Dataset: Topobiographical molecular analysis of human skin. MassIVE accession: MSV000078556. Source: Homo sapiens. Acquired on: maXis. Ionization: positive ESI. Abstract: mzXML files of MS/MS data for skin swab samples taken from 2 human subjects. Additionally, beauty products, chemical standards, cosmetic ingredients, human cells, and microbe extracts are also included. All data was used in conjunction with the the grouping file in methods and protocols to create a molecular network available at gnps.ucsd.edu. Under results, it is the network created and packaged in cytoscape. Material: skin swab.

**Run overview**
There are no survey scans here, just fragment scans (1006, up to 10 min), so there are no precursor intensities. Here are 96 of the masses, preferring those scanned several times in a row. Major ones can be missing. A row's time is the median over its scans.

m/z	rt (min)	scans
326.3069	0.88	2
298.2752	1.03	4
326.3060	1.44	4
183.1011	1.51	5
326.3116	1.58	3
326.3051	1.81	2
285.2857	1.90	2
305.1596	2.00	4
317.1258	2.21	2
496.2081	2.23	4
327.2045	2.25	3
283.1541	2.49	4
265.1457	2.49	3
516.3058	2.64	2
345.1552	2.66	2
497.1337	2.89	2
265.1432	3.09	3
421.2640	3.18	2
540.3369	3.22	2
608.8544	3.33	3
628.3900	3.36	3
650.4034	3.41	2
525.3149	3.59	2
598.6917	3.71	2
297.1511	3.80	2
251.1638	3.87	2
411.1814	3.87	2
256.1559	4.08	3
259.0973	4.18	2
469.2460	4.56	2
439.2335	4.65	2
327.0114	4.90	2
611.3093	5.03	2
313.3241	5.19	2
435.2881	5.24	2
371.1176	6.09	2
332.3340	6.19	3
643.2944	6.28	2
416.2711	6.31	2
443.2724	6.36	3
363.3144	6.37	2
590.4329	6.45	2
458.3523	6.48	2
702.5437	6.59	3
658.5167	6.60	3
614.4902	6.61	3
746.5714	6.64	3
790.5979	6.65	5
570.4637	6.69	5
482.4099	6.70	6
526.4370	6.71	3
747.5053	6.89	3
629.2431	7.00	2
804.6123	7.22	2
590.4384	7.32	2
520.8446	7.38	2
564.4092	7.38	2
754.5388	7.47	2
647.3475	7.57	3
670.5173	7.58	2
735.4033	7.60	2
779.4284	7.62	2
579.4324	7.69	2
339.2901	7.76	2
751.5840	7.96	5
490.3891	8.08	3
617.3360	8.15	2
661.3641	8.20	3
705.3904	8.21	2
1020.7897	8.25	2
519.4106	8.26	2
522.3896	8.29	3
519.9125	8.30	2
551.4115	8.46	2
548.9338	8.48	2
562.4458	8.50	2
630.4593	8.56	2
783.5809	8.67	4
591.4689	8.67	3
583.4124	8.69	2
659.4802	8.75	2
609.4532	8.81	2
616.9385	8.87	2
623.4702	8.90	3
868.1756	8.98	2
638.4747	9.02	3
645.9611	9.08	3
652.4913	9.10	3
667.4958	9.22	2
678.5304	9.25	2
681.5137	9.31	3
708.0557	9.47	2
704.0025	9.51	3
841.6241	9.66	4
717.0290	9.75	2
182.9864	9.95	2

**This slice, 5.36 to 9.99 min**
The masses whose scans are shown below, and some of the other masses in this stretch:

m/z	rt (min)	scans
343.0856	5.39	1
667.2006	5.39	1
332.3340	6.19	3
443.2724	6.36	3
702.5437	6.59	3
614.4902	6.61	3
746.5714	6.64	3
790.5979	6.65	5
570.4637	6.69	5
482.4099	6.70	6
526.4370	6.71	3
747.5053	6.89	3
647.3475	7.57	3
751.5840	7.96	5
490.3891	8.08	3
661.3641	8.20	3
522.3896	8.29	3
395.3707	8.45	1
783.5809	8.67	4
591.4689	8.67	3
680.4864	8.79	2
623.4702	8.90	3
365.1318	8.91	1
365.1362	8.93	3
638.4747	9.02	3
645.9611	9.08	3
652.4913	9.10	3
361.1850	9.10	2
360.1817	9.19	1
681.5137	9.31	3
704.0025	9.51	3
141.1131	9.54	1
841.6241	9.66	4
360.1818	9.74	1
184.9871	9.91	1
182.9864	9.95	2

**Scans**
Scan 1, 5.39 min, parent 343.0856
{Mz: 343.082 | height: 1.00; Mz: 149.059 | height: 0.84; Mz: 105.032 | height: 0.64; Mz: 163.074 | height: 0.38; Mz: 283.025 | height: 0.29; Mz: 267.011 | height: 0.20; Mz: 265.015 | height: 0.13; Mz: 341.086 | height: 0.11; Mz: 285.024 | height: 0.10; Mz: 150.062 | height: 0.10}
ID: Probably not a sample metabolite as such: calcium adduct ion, CaC14H23O5S+. Estimated probability 0.53.

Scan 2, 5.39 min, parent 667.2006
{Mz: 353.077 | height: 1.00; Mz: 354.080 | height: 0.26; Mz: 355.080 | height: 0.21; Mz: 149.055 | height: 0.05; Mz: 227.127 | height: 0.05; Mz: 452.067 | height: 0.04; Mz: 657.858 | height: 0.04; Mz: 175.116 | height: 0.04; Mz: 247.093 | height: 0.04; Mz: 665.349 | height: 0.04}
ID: Tentative composition C32H36NaO14+. A better scan would help confirm this. Estimated probability 0.75.
Peak assignments: m/z 227.127 C12H19O4+; m/z 149.055 C7H10NaO2+

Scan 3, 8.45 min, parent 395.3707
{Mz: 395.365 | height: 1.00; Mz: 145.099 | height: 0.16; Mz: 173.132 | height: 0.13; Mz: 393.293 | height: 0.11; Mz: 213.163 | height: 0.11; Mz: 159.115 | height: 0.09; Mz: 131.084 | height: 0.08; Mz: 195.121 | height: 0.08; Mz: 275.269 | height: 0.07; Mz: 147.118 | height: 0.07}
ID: Tentative composition C29H47+. A better scan would help confirm this. Estimated probability 0.79.
Peak assignments: m/z 395.365 precursor; m/z 275.269 C20H35+; m/z 213.163 C16H21+; m/z 173.132 C13H17+; m/z 159.115 C12H15+; m/z 147.118 C11H15+; m/z 145.099 C11H13+; m/z 131.084 C10H11+

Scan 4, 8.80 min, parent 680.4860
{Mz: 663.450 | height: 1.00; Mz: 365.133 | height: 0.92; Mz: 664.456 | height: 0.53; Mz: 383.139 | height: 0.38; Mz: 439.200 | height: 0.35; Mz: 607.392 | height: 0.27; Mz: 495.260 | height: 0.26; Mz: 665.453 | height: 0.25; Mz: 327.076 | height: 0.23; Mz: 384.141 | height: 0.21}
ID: [M+NH4]+ of C42H63O4P, probably Tris(2,4-di-tert-butylphenyl)phosphate, CC(C)(C)c1ccc(OP(=O)(Oc2ccc(C(C)(C)C)cc2C(C)(C)C)Oc2ccc(C(C)(C)C)cc2C(C)(C)C)c(C(C)(C)C)c1. Estimated probability 0.79.
Peak assignments: m/z 663.450 C42H64O4P+ loss of NH3; m/z 607.392 C38H56O4P+ loss of C4H11N; m/z 495.260 C30H40O4P+; m/z 439.200 C26H32O4P+; m/z 383.139 C22H24O4P+
Chance of each structure for C42H63O4P [M+NH4]+: 79% Tris(2,4-di-tert-butylphenyl)phosphate, CC(C)(C)c1ccc(OP(=O)(Oc2ccc(C(C)(C)C)cc2C(C)(C)C)Oc2ccc(C(C)(C)C)cc2C(C)(C)C)c(C(C)(C)C)c1; 21% none of these

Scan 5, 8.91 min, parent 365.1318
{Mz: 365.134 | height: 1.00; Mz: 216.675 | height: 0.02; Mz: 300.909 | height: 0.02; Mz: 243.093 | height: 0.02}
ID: Tentative composition C20H22NaO5+. A better scan would help confirm this.

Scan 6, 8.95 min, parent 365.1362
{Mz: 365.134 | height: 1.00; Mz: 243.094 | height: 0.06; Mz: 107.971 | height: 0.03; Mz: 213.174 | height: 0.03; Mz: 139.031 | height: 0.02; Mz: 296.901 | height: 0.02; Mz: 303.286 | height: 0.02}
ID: Tentative composition C20H22NaO5+. A better scan would help confirm this.

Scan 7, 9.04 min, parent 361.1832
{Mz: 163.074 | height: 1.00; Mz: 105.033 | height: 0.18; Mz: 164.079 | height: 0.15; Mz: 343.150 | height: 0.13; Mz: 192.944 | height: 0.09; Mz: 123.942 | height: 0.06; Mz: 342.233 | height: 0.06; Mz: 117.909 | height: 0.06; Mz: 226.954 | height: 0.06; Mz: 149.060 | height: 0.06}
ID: Tentative composition C20H26NO5+. What was isolated is the M+1 isotope of that ion. Estimated probability 0.53.

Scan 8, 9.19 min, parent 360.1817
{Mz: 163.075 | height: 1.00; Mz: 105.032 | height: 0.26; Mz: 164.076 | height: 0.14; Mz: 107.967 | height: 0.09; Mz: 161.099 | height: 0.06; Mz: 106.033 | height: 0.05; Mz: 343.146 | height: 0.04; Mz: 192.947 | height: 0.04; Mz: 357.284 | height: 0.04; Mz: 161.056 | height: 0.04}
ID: [M+NH4]+ of C20H22O5; probably Di(propylene glycol) dibenzoate, CC(COCC(C)OC(=O)c1ccccc1)OC(=O)c1ccccc1 or a near isomer. Estimated probability 0.75. Class: Benzene and substituted derivatives. A better scan would help confirm this.
Peak assignments: m/z 163.075 C10H11O2+; m/z 105.032 C7H5O+
Chance of each structure for C20H22O5 [M+NH4]+: 42% Di(propylene glycol) dibenzoate, CC(COCC(C)OC(=O)c1ccccc1)OC(=O)c1ccccc1; 17% 2-(2-benzoyloxypropoxy)propyl benzoate, CC(COC(=O)c1ccccc1)OCC(C)OC(=O)c1ccccc1; 9% 2-(1-benzoyloxypropan-2-yloxy)propyl benzoate, CC(COC(=O)c1ccccc1)OC(C)COC(=O)c1ccccc1; 7% 3-(3-benzoyloxypropoxy)propyl benzoate, O=C(OCCCOCCCOC(=O)c1ccccc1)c1ccccc1; 25% none of these

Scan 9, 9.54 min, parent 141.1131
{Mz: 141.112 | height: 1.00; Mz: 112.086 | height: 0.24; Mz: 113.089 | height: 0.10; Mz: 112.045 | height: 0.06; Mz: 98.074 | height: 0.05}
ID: Ion C6H13N4+, likely [M+H]+ of C6H12N4; structure open. A better scan would help confirm this. Estimated probability 0.83.
Peak assignments: m/z 141.112 precursor; m/z 112.086 C5H10N3+ loss of CH3N
Chance of each structure for C6H12N4 [M+H]+: 25% Methenamine, C1N2CN3CN1CN(C2)C3; 14% 1,3,5,7-tetrazatricyclo[5.1.1.13,5]decane, C1N2CN1CN1CN(C1)C2; 4% 1,3,5-triazatricyclo[3.3.1.03,7]nonan-7-amine, NC12CN3CN(CN1C3)C2; 57% none of these

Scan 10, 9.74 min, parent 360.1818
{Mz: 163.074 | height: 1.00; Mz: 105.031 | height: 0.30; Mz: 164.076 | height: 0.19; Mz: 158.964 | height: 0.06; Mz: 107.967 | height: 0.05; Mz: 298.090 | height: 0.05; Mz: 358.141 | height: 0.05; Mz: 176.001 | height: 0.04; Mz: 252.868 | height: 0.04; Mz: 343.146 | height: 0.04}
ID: [M+NH4]+ of C20H22O5; probably Di(propylene glycol) dibenzoate, CC(COCC(C)OC(=O)c1ccccc1)OC(=O)c1ccccc1 or a near isomer. Estimated probability 0.77. Class: Benzene and substituted derivatives. A better scan would help confirm this.
Peak assignments: m/z 163.074 C10H11O2+; m/z 105.031 C7H5O+
Chance of each structure for C20H22O5 [M+NH4]+: 42% Di(propylene glycol) dibenzoate, CC(COCC(C)OC(=O)c1ccccc1)OC(=O)c1ccccc1; 17% 2-(2-benzoyloxypropoxy)propyl benzoate, CC(COC(=O)c1ccccc1)OCC(C)OC(=O)c1ccccc1; 9% 2-(1-benzoyloxypropan-2-yloxy)propyl benzoate, CC(COC(=O)c1ccccc1)OC(C)COC(=O)c1ccccc1; 7% 3-(3-benzoyloxypropoxy)propyl benzoate, O=C(OCCCOCCCOC(=O)c1ccccc1)c1ccccc1; 25% none of these

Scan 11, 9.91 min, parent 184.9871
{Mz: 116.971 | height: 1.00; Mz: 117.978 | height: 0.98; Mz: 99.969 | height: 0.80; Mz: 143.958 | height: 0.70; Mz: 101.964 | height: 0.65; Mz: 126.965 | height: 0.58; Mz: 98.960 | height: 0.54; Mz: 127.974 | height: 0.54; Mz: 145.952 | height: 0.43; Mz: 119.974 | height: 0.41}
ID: Reads as inorganic or metal-containing ion. A better scan would help confirm this. Estimated probability 0.78.

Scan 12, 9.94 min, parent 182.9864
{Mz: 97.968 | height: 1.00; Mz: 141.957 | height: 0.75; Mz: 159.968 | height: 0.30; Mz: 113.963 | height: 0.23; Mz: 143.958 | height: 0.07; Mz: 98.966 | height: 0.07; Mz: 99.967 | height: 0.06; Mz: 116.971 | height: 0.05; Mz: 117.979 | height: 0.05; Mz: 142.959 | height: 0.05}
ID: Reads as inorganic or metal-containing ion. Estimated probability 0.80.

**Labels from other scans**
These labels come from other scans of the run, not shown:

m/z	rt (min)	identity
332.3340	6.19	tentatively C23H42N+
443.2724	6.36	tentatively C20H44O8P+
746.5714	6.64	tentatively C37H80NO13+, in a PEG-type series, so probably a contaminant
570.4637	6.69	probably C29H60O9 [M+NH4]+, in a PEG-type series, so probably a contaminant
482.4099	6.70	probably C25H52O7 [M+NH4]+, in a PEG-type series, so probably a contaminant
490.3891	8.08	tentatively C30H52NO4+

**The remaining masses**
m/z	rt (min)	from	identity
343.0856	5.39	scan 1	probably a calcium adduct ion
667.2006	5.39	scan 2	tentatively C32H36NaO14+
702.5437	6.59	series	likely an ethoxylated polymer, in a series with steps of C2H4O
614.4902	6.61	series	likely an ethoxylated polymer, in a series with steps of C2H4O
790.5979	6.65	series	likely an ethoxylated polymer, in a series with steps of C2H4O
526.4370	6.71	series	likely an ethoxylated polymer, in a series with steps of C2H4O
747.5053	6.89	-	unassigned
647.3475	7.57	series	likely an ethoxylated polymer, in a series with steps of C2H4O
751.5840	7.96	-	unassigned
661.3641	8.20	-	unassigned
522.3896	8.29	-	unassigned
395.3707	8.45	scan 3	tentatively C29H47+
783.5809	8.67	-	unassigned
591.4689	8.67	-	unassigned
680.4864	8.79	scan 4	likely Tris(2,4-di-tert-butylphenyl)phosphate, C42H63O4P [M+NH4]+, usually a lab contaminant
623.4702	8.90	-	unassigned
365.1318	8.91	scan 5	tentatively C20H22NaO5+
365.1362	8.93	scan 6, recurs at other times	tentatively C20H22NaO5+ (perhaps background, or a peak's tail)
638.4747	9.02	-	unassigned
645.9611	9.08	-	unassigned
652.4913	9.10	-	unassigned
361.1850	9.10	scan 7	perhaps an isotope peak of C20H26NO5+
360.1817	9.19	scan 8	likely Di(propylene glycol) dibenzoate or an isomer, C20H22O5 [M+NH4]+, usually a lab contaminant
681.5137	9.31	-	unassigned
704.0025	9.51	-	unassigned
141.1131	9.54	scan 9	probably C6H12N4 [M+H]+
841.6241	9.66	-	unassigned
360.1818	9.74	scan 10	likely Di(propylene glycol) dibenzoate or an isomer, C20H22O5 [M+NH4]+, usually a lab contaminant
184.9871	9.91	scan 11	probably an inorganic or metal-containing ion
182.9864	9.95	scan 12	probably an inorganic or metal-containing ion